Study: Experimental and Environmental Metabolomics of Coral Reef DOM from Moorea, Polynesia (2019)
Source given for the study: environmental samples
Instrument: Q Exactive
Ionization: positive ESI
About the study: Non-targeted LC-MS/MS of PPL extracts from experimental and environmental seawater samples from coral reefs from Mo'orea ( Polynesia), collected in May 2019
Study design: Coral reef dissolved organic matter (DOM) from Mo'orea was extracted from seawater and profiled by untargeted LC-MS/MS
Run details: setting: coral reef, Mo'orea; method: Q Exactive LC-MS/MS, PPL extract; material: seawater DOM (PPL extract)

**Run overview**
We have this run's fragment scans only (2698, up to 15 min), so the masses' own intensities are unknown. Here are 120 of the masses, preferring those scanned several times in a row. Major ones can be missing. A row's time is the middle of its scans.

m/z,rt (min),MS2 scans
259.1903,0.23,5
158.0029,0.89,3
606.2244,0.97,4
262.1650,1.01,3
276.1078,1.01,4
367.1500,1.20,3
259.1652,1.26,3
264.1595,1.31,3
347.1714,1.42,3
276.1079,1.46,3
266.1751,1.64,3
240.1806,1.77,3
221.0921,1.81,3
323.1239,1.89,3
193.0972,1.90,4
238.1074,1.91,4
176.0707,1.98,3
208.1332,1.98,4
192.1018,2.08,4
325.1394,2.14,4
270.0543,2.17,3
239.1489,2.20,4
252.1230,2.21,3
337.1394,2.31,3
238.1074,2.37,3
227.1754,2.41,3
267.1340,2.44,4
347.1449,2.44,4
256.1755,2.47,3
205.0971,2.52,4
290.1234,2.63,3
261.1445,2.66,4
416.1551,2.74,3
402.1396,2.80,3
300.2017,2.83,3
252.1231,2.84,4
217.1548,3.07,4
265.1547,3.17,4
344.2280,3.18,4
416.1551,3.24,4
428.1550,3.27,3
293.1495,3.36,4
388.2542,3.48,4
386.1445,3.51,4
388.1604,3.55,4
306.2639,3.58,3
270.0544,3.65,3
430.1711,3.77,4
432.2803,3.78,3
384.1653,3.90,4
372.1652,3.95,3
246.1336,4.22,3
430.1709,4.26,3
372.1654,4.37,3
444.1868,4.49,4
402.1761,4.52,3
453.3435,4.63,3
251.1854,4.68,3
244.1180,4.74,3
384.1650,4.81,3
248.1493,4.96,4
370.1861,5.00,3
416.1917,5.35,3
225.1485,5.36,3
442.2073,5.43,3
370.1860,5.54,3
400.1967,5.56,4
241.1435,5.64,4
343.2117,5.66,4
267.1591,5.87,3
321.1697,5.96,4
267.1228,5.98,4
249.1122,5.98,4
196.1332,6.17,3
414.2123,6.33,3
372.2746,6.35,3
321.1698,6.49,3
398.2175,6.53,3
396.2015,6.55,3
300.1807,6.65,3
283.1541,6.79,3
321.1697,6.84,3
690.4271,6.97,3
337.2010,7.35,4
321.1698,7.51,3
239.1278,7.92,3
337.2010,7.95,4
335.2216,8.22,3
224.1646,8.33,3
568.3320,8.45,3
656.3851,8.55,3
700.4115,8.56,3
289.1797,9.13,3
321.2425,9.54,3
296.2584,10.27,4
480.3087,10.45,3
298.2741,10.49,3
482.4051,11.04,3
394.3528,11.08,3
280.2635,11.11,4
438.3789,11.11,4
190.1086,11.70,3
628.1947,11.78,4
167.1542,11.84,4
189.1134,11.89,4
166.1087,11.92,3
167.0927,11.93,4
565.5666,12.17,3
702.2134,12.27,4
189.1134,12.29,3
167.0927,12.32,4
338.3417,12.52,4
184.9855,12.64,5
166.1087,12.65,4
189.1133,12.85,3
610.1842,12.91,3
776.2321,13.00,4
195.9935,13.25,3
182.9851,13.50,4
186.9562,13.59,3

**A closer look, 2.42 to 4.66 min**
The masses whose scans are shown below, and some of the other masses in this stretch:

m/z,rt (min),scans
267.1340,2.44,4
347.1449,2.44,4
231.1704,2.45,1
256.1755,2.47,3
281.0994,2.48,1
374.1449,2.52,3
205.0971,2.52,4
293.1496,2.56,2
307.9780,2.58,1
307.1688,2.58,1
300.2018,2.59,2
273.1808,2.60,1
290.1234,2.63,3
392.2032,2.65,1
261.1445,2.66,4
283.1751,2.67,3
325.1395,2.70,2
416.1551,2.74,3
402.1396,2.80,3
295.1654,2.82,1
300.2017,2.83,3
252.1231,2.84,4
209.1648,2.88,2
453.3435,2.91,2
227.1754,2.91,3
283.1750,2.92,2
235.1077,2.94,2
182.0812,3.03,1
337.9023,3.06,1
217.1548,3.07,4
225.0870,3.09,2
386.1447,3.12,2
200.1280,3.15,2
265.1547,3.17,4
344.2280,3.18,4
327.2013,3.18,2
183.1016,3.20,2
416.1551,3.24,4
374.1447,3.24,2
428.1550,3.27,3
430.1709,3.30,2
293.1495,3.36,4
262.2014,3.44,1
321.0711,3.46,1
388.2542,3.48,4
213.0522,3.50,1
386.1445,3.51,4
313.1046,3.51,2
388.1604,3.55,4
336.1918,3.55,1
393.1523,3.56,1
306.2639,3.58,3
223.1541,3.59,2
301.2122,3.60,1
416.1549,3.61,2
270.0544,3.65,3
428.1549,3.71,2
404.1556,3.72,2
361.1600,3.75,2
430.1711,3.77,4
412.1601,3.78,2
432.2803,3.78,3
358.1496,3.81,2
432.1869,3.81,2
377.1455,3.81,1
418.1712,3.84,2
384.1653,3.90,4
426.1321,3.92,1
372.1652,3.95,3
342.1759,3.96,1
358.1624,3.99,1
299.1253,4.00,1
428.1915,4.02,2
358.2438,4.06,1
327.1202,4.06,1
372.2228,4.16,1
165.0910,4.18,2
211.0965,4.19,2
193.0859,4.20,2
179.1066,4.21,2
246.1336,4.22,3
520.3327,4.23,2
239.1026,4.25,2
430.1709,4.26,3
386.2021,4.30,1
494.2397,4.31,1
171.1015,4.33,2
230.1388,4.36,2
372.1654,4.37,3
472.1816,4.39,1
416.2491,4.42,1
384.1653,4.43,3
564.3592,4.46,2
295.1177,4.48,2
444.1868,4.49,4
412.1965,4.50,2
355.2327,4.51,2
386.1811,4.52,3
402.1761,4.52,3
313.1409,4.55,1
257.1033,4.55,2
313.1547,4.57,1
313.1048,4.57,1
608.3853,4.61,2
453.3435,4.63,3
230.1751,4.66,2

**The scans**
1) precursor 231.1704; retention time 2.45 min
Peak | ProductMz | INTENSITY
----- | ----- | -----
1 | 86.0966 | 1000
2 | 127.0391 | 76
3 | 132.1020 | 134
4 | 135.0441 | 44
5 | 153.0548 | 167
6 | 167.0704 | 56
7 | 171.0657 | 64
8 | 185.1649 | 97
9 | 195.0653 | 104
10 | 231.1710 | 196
Likely formula C11H22N2O3 ([M+H]+, ion C11H23N2O3+). Class: Carboxylic acids and derivatives. This scan alone may not settle the call.
Annotated peaks: 86.0966 = C5H12N+ | 127.0391 = C6H7O3+ | 132.1020 = C6H14NO2+ | 185.1649 = C10H21N2O+ | 231.1710 = C11H23N2O3+ (precursor)

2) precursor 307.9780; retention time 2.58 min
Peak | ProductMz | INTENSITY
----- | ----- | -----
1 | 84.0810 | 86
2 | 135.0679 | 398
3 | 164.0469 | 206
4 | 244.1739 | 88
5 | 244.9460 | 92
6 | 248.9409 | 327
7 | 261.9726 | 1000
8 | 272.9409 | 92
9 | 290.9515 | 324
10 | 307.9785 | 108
Reads as metal adduct ion.

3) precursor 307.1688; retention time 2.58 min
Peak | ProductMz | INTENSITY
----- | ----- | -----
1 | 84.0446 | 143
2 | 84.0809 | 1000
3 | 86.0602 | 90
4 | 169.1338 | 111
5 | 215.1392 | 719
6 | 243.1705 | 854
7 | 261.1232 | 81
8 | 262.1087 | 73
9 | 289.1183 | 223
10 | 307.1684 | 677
Small ions: 169.1338 C9H17N2O+, 86.0602 C4H8NO+, 84.0809 C5H10N+, 84.0446 C4H6NO+. Commonly read as 84.0809 (lysine or pipecolate immonium), though other structures fit. Ranked ion formulas (unconfirmed): C13H27N2O4S+, score 0.37. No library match.

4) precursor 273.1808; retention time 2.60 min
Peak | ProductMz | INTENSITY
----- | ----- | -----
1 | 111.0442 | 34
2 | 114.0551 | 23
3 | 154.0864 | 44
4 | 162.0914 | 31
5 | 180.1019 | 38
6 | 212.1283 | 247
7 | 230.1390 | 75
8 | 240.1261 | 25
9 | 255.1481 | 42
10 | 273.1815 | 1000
Tentative composition C13H25N2O4+.
Annotated peaks: 111.0442 = C6H7O2+ | 114.0551 = C5H8NO2+ | 154.0864 = C8H12NO2+ | 162.0914 = C10H12NO+ | 180.1019 = C10H14NO2+ | 212.1283 = C11H18NO3+ | 230.1390 = C11H20NO4+ | 273.1815 = C13H25N2O4+ (precursor)

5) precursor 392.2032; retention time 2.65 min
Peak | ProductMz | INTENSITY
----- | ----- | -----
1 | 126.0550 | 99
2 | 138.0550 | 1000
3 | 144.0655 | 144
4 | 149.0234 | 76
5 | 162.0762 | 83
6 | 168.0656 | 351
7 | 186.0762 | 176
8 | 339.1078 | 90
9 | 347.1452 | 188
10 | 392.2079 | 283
Mass differences fit C2H7N to 347.1452. Small ions: 168.0656 C8H10NO3+, 162.0762 C6H12NO4+, 144.0655 C6H10NO3+, 138.0550 C7H8NO2+, 126.0550 C6H8NO2+. No formula scored well. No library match.

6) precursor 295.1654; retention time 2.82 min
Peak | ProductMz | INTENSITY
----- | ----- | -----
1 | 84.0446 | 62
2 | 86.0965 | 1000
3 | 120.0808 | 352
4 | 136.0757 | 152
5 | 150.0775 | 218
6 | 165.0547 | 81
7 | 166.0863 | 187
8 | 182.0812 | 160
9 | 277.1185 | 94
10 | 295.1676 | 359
Likely formula C15H22N2O4 ([M+H]+, ion C15H23N2O4+).
Annotated peaks: 84.0446 = C4H6NO+ | 86.0965 = C5H12N+ | 120.0808 = C8H10N+ | 136.0757 = C8H10NO+ | 165.0547 = C9H9O3+ | 166.0863 = C9H12NO2+ | 182.0812 = C9H12NO3+ | 295.1676 = C15H23N2O4+ (precursor)
Chance of each structure for C15H22N2O4 [M+H]+: H-Leu-Tyr-OH, CC(C)CC(N)C(=O)NC(Cc1ccc(O)cc1)C(=O)O (0.19) | Ile-Tyr, CCC(C)C(N)C(=O)NC(Cc1ccc(O)cc1)C(=O)O (0.06) | none of these (0.75)

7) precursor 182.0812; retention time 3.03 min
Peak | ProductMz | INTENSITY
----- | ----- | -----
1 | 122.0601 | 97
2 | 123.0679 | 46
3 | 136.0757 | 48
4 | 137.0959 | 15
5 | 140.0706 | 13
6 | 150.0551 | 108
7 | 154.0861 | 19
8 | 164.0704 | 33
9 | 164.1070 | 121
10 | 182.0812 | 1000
Composition C9H12NO3+; not identified further.
Annotated peaks: 122.0601 = C7H8NO+ | 123.0679 = C7H9NO+• | 136.0757 = C8H10NO+ | 140.0706 = C7H10NO2+ | 150.0551 = C8H8NO2+ | 154.0861 = C8H12NO2+ | 164.0704 = C9H10NO2+ | 182.0812 = C9H12NO3+ (precursor)

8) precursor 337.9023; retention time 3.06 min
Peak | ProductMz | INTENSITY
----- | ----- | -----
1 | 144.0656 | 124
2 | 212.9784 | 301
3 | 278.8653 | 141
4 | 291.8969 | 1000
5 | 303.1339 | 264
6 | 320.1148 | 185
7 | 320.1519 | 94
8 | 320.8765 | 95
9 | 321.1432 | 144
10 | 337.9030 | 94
[M+H]+ of C9H9Br2NO3: 3,5-Dibromo-L-tyrosine, NC(Cc1cc(Br)c(O)c(Br)c1)C(=O)O. Class: Carboxylic acids and derivatives. This scan alone may not settle the call.
Annotated peaks: 144.0656 = C6H10NO3+ | 212.9784 = C8H8BrNO+• | 278.8653 = C7H5Br2O2+ | 291.8969 = C8H8Br2NO+ | 320.8765 = C9H7Br2O3+ | 337.9030 = C9H10Br2NO3+ (precursor)
Chance of each structure for C9H9Br2NO3 [M+H]+: 3,5-Dibromo-L-tyrosine, NC(Cc1cc(Br)c(O)c(Br)c1)C(=O)O (0.93) | none of these (0.07)

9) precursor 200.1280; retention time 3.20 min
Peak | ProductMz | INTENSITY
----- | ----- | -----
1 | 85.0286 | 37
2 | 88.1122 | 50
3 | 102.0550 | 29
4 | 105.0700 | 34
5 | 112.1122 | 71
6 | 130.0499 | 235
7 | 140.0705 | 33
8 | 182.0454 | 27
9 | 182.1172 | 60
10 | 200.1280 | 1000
Composition C10H18NO3+; not identified further.
Annotated peaks: 85.0286 = C4H5O2+ | 88.1122 = C5H14N+ | 102.0550 = C4H8NO2+ | 105.0700 = C8H9+ | 112.1122 = C7H14N+ | 130.0499 = C5H8NO3+ | 140.0705 = C7H10NO2+ | 182.1172 = C10H16NO2+ | 200.1280 = C10H18NO3+ (precursor)

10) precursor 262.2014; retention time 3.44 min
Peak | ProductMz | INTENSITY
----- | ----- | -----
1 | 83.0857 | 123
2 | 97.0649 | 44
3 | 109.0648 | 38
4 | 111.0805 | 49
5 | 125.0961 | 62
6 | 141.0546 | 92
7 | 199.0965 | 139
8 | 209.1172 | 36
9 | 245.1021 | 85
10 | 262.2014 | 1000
Tentative composition C13H28NO4+. This scan alone may not settle the call.
Annotated peaks: 83.0857 = C6H11+ | 97.0649 = C6H9O+ | 109.0648 = C7H9O+ | 111.0805 = C7H11O+ | 125.0961 = C8H13O+ | 141.0546 = C7H9O3+ | 262.2014 = C13H28NO4+ (precursor)

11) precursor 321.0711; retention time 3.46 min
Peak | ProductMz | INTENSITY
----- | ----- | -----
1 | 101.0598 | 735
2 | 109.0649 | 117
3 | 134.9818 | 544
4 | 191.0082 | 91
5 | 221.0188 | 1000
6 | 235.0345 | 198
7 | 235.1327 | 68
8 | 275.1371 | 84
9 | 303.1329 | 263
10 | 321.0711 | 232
Small ions: 109.0649 C7H9O+, 101.0598 C5H9O2+. Ranked ion formulas (unconfirmed): C10H19NaO8P+, score 0.25. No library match.

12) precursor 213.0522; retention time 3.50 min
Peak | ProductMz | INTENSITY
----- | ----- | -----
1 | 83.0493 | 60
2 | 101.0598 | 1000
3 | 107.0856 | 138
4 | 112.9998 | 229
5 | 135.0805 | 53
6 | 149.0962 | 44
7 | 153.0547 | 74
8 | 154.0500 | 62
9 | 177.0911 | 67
Ranked ion formulas (unconfirmed): C6H14O6P+, score 0.66. If right, neutral C6H13O6P, [M+H]+. Assuming C6H14O6P+: assigned ions: 112.9998 CH6O4P+, 101.0598 C5H9O2+, 83.0493 C5H7O+. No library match.

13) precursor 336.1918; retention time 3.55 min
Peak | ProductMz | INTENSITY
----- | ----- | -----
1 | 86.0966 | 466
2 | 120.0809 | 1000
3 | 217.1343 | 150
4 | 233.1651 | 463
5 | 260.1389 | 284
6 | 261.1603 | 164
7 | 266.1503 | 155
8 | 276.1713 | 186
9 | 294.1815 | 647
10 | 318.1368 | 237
Mass differences fit C2H2O to 294.1815, C2H4O2 to 276.1713, C2H5NO2 to 261.1603. Ranked ion formulas (unconfirmed): C17H26N3O4+, score 0.61. If right, neutral C17H25N3O4, [M+H]+. Assuming C17H26N3O4+: fragment formulas: 294.1815 C15H24N3O3+, 276.1713 C15H22N3O2+, 266.1503 C13H20N3O3+, 261.1603 C15H21N2O2+, 260.1389 C14H18N3O2+, 233.1651 C14H21N2O+, 217.1343 C13H17N2O+, 120.0809 C8H10N+, 86.0966 C5H12N+. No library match.

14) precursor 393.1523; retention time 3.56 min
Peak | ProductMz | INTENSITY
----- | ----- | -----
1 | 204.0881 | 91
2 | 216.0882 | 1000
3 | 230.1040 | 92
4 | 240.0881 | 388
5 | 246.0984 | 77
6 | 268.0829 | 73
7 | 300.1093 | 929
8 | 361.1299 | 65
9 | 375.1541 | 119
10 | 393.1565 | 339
Tentatively COC(=O)NC(C(=O)OC)C(O)Cc1c(C)nc2n(C)c3nc[nH]c3c(=O)n12 (C16H20N6O6, [M+H]+). Class: Carboxylic acids and derivatives.
Annotated peaks: 204.0881 = C9H10N5O+ | 216.0882 = C10H10N5O+ | 230.1040 = C11H12N5O+ | 240.0881 = C12H10N5O+ | 246.0984 = C11H12N5O2+ | 268.0829 = C13H10N5O2+ | 300.1093 = C14H14N5O3+ | 393.1565 = C16H21N6O6+ (precursor)
Chance of each structure for C16H20N6O6 [M+H]+: COC(=O)NC(C(=O)OC)C(O)Cc1c(C)nc2n(C)c3nc[nH]c3c(=O)n12 (0.64) | COC(=O)NC(CC(O)c1c(C)nc2n(C)c3nc[nH]c3c(=O)n12)C(=O)OC (in silico) (0.03) | none of these (0.33)

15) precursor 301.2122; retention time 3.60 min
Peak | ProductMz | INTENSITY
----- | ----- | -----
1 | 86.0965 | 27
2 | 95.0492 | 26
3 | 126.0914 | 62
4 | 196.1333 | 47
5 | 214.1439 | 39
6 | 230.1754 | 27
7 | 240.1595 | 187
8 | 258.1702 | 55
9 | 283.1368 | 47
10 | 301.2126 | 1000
Tentative composition C15H29N2O4+.
Annotated peaks: 86.0965 = C5H12N+ | 95.0492 = C6H7O+ | 126.0914 = C7H12NO+ | 196.1333 = C11H18NO2+ | 214.1439 = C11H20NO3+ | 230.1754 = C12H24NO3+ | 240.1595 = C13H22NO3+ | 258.1702 = C13H24NO4+ | 301.2126 = C15H29N2O4+ (precursor)

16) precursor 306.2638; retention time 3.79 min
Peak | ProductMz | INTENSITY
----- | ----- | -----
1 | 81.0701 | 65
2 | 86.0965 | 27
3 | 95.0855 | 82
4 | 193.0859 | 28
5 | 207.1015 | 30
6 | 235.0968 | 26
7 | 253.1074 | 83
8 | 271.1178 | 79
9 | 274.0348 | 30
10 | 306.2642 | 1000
Small ions: 95.0855 C7H11+, 86.0965 C5H12N+, 81.0701 C6H9+. Commonly read as 86.0965 (leucine or isoleucine immonium), though other structures fit. No formula scored well. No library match.

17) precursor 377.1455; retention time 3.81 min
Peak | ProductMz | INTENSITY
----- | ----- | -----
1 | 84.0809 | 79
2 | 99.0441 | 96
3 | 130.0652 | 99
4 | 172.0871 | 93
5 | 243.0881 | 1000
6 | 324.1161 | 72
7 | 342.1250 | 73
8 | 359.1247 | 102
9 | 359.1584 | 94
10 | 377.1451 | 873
Tentatively Riboflavin, Cc1cc2nc3c(=O)[nH]c(=O)nc-3n(CC(O)C(O)C(O)CO)c2cc1C (C17H20N4O6, [M+H]+).
Annotated peaks: 84.0809 = C5H10N+ | 99.0441 = C5H7O2+ | 130.0652 = C9H8N+ | 172.0871 = C10H10N3+ | 243.0881 = C12H11N4O2+ | 377.1451 = C17H21N4O6+ (precursor)
Chance of each structure for C17H20N4O6 [M+H]+: Riboflavin, Cc1cc2nc3c(=O)[nH]c(=O)nc-3n(CC(O)C(O)C(O)CO)c2cc1C (0.61) | Cc1ccc2c(nc3c(=O)[nH]c(=O)nc-3n2CC(O)C(O)C(O)CO)c1C (0.07) | C=c1nc2c(c(=O)[nH]1)=Nc1cc(C)c(O)cc1N2CC(O)C(O)C(O)CO (0.03) | none of these (0.29)

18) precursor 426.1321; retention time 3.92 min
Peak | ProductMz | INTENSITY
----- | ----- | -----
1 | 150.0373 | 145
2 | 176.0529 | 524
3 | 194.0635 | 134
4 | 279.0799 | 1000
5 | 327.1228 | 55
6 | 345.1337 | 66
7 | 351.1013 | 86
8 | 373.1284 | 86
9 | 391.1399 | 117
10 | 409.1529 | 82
Tentative composition C18H24N3O7S+.
Annotated peaks: 150.0373 = C8H8NS+ | 176.0529 = C10H10NS+ | 194.0635 = C10H12NOS+ | 279.0799 = C13H15N2O3S+ | 351.1013 = C16H19N2O5S+
Chance of each structure for C18H23N3O7S [M+H]+: NC(CCC(=O)NC(CSCC(=O)c1ccccc1)C(=O)NCC(=O)O)C(=O)O (0.15) | none of these (0.85)

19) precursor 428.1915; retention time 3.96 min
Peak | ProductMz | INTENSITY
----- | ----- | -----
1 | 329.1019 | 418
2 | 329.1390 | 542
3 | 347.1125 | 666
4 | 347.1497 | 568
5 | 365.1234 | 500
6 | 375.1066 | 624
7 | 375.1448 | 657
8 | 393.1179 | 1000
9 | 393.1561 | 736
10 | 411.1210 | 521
No formula scored well. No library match.

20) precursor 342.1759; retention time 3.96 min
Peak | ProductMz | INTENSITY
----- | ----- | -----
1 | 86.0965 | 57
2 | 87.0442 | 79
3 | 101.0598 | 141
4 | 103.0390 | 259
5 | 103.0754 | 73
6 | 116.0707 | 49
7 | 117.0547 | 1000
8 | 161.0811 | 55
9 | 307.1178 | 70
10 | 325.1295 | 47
[M+NH4]+ of C13H24O9; a weak lead is COC(=O)COCCOCCOCCOCCOCC(=O)O or something close to it. Class: Carboxylic acids and derivatives.
Annotated peaks: 87.0442 = C4H7O2+ | 101.0598 = C5H9O2+ | 103.0390 = C4H7O3+ | 103.0754 = C5H11O2+ | 117.0547 = C5H9O3+ | 161.0811 = C7H13O4+
Chance of each structure for C13H24O9 [M+NH4]+: COC(=O)COCCOCCOCCOCCOCC(=O)O (0.24) | none of these (0.76)

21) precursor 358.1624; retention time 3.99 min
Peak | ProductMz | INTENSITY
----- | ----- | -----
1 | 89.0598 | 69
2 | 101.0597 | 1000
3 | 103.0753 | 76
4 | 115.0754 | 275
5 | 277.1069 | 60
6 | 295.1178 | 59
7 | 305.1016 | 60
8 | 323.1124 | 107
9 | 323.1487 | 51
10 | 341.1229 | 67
Small ions: 115.0754 C6H11O2+, 103.0753 C5H11O2+, 101.0597 C5H9O2+, 89.0598 C4H9O2+. Ranked ion formulas (unconfirmed): C18H25NNaO5+, score 0.11. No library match.

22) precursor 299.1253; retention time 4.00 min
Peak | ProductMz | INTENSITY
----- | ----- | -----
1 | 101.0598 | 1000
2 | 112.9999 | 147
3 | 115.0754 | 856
Tentative composition C13H24KO5+. This ion alone may not settle the call.
Annotated peaks: 101.0598 = C5H9O2+ | 112.9999 = C3H6KO2+ | 115.0754 = C6H11O2+

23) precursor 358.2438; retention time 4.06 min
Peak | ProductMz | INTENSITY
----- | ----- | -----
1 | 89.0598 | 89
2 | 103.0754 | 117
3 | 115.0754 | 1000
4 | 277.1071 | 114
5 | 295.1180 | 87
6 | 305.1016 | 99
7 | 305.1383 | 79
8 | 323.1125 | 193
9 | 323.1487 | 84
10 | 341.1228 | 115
Tentative composition C15H36NO8+. This scan alone may not settle the call.
Annotated peaks: 89.0598 = C4H9O2+ | 103.0754 = C5H11O2+ | 115.0754 = C6H11O2+
Chance of each structure for C15H32O8 [M+NH4]+: COCCOCCOCCOCCOCCOCCOCCO (0.32) | none of these (0.68)

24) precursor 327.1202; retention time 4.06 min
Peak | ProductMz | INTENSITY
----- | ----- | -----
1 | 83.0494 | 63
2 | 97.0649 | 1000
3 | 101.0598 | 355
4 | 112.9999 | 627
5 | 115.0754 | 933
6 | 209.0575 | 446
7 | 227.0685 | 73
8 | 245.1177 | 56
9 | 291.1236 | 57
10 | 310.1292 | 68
Small ions: 115.0754 C6H11O2+, 101.0598 C5H9O2+, 97.0649 C6H9O+, 83.0494 C5H7O+. Ranked ion formulas (unconfirmed): C17H20NaO5+, score 0.11. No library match.

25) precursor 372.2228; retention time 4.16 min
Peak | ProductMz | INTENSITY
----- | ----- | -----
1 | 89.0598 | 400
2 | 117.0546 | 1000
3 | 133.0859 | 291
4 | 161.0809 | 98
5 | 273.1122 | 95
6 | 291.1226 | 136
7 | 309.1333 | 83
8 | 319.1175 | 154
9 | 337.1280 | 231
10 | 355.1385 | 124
[M+NH4]+ of C15H30O9; a weak lead is COC(=O)COCCOCCOCCOCCOCCOCCO or something close to it.
Annotated peaks: 89.0598 = C4H9O2+ | 117.0546 = C5H9O3+ | 133.0859 = C6H13O3+ | 161.0809 = C7H13O4+
Chance of each structure for C15H30O9 [M+NH4]+: COC(=O)COCCOCCOCCOCCOCCOCCO (0.17) | O=C(O)CCOCCOCCOCCOCCOCCOCCO (0.04) | none of these (0.79)

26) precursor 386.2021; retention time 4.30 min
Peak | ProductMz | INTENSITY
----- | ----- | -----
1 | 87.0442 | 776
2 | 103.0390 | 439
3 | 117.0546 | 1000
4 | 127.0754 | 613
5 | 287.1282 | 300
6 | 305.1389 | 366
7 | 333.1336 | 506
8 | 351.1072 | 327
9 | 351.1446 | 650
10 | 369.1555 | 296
[M+NH4]+ of C15H28O10; a weak lead is COC(=O)COCCOCCOCCOCCOCCOCC(=O)O or something close to it. Much of the strong signal is not assigned to this ion.

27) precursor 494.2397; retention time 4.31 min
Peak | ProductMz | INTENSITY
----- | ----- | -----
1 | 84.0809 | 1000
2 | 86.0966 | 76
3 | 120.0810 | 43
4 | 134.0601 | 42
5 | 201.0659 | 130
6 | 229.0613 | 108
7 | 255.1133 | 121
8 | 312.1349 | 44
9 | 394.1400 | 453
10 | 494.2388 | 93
Likely formula C26H31N5O5 ([M+H]+, ion C26H32N5O5+).
Annotated peaks: 84.0809 = C5H10N+ | 86.0966 = C5H12N+ | 120.0810 = C8H10N+ | 134.0601 = C8H8NO+ | 201.0659 = C11H9N2O2+ | 229.0613 = C12H9N2O3+ | 255.1133 = C15H15N2O2+ | 312.1349 = C17H18N3O3+ | 394.1400 = C21H20N3O5+ | 494.2388 = C26H32N5O5+ (precursor)

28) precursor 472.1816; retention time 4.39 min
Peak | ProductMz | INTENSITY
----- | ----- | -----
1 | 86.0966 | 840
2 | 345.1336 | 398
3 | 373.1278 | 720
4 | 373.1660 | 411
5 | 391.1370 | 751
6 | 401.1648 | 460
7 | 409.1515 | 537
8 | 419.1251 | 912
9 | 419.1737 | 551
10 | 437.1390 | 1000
Composition C21H30NO11+; not identified further.
Annotated peaks: 345.1336 = C19H21O6+ | 373.1278 = C20H21O7+

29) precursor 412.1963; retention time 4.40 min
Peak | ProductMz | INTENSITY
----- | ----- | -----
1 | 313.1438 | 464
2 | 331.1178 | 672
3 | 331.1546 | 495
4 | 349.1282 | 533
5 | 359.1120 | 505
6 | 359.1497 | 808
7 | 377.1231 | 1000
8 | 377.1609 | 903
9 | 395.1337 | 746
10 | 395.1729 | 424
Likely formula C20H26O8 ([M+NH4]+, ion C20H30NO8+).
Annotated peaks: 313.1438 = C19H21O4+ | 331.1178 = C18H19O6+ | 331.1546 = C19H23O5+ | 349.1282 = C18H21O7+ | 359.1497 = C20H23O6+

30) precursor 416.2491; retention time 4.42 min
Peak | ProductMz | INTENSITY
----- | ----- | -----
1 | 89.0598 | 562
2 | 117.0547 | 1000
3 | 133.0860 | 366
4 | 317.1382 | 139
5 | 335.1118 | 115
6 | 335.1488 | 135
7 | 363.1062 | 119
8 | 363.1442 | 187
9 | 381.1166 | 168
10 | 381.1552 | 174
[M+NH4]+ of C17H34O10; a weak lead is COC(=O)COCCOCCOCCOCCOCCOCCOCCO or something close to it. Class: Carboxylic acids and derivatives.
Annotated peaks: 89.0598 = C4H9O2+ | 117.0547 = C5H9O3+ | 133.0860 = C6H13O3+
Chance of each structure for C17H34O10 [M+NH4]+: COC(=O)COCCOCCOCCOCCOCCOCCOCCO (0.38) | none of these (0.62)

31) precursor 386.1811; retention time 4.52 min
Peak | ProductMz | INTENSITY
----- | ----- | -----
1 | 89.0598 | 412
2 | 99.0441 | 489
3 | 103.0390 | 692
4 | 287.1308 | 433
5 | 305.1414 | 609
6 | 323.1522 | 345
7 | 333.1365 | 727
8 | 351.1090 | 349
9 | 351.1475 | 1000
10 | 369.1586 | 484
Composition C18H28NO8+; not identified further. This scan alone may not settle the call.

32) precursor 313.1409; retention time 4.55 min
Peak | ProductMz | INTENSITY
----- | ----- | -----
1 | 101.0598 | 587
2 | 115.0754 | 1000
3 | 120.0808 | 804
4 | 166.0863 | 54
Small ions: 166.0863 C9H12NO2+, 120.0808 C8H10N+, 115.0754 C6H11O2+, 101.0598 C5H9O2+. Commonly read as 120.0808 (phenylalanine immonium), though other structures fit. No formula scored well. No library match.

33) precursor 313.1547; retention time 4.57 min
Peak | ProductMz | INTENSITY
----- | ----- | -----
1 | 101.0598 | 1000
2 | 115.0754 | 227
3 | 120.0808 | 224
[M+H]+ of C18H20N2O3; probably Phe-Phe, NC(Cc1ccccc1)C(=O)NC(Cc1ccccc1)C(=O)O or a near isomer. Class: Carboxylic acids and derivatives.
Annotated peaks: 101.0598 = C5H9O2+ | 115.0754 = C6H11O2+ | 120.0808 = C8H10N+

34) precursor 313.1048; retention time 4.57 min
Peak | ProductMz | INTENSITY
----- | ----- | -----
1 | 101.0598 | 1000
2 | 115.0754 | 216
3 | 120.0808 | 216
Small ions: 120.0808 C8H10N+, 115.0754 C6H11O2+, 101.0598 C5H9O2+. Commonly read as 120.0808 (phenylalanine immonium), though other structures fit. No formula scored well. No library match.

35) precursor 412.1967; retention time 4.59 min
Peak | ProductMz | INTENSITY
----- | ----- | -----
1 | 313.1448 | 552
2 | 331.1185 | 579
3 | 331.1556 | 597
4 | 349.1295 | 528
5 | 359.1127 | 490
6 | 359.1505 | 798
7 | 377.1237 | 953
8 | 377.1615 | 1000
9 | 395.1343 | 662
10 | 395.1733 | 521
Likely formula C20H26O8 ([M+NH4]+, ion C20H30NO8+).

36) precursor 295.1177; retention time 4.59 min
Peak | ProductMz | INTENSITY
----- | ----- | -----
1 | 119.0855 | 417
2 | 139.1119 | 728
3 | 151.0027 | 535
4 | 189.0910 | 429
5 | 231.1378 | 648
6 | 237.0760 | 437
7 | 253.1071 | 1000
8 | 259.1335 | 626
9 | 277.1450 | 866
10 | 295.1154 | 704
Mass differences fit C2H2O to 253.1071, C6H8O6 to 119.0855. Small ions: 139.1119 C9H15O+, 119.0855 C9H11+. No formula scored well. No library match.

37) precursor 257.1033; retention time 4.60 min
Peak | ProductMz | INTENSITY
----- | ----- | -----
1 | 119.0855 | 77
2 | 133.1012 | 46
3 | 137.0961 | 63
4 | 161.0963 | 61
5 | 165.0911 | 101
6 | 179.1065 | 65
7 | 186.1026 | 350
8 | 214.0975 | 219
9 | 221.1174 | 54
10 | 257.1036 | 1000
[M+H]+ of C13H12N4O2; a weak lead is Lumiflavin, Cc1cc2nc3c(O)nc(=O)nc-3n(C)c2cc1C or something close to it.
Annotated peaks: 119.0855 = C9H11+ | 133.1012 = C10H13+ | 161.0963 = C11H13O+ | 186.1026 = C11H12N3+ | 214.0975 = C12H12N3O+ | 257.1036 = C13H13N4O2+ (precursor)
Chance of each structure for C13H12N4O2 [M+H]+: Lumiflavin, Cc1cc2nc3c(O)nc(=O)nc-3n(C)c2cc1C (0.18) | none of these (0.82)

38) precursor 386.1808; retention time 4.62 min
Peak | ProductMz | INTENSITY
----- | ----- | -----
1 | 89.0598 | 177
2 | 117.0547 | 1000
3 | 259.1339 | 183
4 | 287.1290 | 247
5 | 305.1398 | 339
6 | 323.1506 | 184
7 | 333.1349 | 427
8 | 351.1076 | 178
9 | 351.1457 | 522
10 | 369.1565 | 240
Likely formula C18H24O8 ([M+NH4]+, ion C18H28NO8+).

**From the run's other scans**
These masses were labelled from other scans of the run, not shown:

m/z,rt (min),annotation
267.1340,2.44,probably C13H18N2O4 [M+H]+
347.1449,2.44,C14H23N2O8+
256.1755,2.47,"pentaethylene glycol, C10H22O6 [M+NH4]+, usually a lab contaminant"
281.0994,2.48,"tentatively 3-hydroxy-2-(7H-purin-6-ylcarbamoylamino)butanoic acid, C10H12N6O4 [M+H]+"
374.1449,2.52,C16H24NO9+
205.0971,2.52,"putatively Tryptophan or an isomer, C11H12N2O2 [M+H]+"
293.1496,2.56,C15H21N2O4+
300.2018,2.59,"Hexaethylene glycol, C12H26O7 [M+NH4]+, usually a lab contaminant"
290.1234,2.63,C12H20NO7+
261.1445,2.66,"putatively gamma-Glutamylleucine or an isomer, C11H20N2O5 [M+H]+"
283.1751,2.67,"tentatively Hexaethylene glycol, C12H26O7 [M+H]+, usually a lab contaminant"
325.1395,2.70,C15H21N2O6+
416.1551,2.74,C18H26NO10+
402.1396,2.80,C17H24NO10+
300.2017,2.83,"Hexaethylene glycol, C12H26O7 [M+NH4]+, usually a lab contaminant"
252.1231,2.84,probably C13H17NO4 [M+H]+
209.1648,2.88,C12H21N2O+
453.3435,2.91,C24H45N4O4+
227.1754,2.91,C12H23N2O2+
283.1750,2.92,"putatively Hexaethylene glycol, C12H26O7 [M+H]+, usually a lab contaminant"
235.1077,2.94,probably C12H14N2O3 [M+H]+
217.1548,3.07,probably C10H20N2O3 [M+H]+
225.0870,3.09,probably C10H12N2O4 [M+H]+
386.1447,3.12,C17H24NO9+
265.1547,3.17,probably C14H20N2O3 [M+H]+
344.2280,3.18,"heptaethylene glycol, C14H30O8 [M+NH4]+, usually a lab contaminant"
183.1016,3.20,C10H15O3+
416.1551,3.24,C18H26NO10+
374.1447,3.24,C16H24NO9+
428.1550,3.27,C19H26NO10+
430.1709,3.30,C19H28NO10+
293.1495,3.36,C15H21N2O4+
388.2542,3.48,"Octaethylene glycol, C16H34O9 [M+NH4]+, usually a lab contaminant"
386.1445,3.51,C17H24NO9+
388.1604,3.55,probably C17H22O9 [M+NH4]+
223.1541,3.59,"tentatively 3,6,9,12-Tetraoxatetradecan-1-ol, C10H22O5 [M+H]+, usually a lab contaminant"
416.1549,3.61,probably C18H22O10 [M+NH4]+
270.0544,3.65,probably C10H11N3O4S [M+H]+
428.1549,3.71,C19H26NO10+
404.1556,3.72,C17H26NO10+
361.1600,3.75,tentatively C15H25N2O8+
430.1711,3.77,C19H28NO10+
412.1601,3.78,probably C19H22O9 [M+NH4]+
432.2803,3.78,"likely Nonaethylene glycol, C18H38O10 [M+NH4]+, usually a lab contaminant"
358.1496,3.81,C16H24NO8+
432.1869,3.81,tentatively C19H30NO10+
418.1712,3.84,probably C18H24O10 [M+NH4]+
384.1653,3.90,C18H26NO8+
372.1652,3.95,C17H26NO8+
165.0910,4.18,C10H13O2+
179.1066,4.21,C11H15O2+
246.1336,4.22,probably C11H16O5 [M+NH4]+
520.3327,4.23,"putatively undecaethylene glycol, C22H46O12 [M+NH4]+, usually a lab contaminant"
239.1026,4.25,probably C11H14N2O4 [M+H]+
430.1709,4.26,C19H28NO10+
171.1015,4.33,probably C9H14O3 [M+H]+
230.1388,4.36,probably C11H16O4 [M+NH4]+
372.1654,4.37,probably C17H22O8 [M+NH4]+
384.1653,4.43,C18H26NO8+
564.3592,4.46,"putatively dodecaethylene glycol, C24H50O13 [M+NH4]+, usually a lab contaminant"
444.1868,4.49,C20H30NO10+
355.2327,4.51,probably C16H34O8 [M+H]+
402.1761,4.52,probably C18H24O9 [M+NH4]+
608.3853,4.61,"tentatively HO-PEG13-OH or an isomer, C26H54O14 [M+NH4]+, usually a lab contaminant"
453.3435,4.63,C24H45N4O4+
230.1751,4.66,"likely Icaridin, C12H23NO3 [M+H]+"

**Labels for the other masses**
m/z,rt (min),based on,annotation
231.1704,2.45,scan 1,probably C11H22N2O3 [M+H]+
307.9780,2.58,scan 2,probably a metal adduct ion
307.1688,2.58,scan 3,not assigned
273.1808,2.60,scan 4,tentatively C13H25N2O4+
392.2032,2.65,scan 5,not assigned
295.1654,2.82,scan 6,probably C15H22N2O4 [M+H]+
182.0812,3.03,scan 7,C9H12NO3+
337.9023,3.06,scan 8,"likely 3,5-Dibromo-L-tyrosine, C9H9Br2NO3 [M+H]+"
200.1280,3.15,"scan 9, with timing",probably [M+H-NH3]+ of the molecule that gives 217.1548 (C10H20N2O3)
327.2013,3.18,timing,"probably [M+H]+ of the molecule that gives 344.2280 (heptaethylene glycol), usually a lab contaminant"
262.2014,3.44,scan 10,tentatively C13H28NO4+
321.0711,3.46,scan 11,not assigned
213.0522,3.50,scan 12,not assigned
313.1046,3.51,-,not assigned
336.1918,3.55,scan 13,not assigned
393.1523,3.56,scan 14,"tentatively COC(=O)NC(C(=O)OC)C(O)Cc1c(C)nc2n(C)c3nc[nH]c3c(=O)n12, C16H20N6O6 [M+H]+"
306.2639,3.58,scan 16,not assigned
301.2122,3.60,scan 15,tentatively C15H29N2O4+
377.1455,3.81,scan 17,"tentatively Riboflavin, C17H20N4O6 [M+H]+"
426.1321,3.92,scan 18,tentatively C18H24N3O7S+
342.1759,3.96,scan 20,"tentatively COC(=O)COCCOCCOCCOCCOCC(=O)O or an isomer, C13H24O9 [M+NH4]+, usually a lab contaminant"
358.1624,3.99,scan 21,not assigned
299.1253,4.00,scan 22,tentatively C13H24KO5+
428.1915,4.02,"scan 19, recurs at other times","not assigned (perhaps background, or a peak's tail)"
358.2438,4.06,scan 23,tentatively C15H36NO8+
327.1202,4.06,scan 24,not assigned
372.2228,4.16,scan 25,"tentatively COC(=O)COCCOCCOCCOCCOCCOCCO or an isomer, C15H30O9 [M+NH4]+, usually a lab contaminant"
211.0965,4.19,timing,probably [M+H-H2O]+ of the molecule that gives 246.1336 (C11H16O5)
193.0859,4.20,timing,probably [M+H-2H2O]+ of the molecule that gives 246.1336 (C11H16O5)
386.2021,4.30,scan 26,"tentatively COC(=O)COCCOCCOCCOCCOCCOCC(=O)O or an isomer, C15H28O10 [M+NH4]+ (the spectrum may be mixed), usually a lab contaminant"
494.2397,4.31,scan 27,probably C26H31N5O5 [M+H]+
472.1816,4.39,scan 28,C21H30NO11+
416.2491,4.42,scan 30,"tentatively COC(=O)COCCOCCOCCOCCOCCOCCOCCO or an isomer, C17H34O10 [M+NH4]+, usually a lab contaminant"
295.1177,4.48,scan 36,not assigned
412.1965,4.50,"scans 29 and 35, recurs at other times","probably C20H26O8 [M+NH4]+ (perhaps background, or a peak's tail)"
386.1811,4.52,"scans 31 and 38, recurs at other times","probably C18H24O8 [M+NH4]+ (perhaps background, or a peak's tail)"
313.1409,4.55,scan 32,not assigned
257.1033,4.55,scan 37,"tentatively Lumiflavin or an isomer, C13H12N4O2 [M+H]+"
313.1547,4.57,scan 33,"likely Phe-Phe or an isomer, C18H20N2O3 [M+H]+"
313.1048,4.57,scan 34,not assigned

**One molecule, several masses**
- At 3.07 min, 2 masses probably come from one molecule, C10H20N2O3: 217.1548 [M+H]+ and 200.1280 [M+H-NH3]+.
- At 3.18 min, 2 masses probably come from one molecule, heptaethylene glycol (C14H30O8), usually a lab contaminant: 344.2280 [M+NH4]+ and 327.2013 [M+H]+.
- At 4.22 min, 3 masses probably come from one molecule, C11H16O5: 246.1336 [M+NH4]+, 211.0965 [M+H-H2O]+ and 193.0859 [M+H-2H2O]+.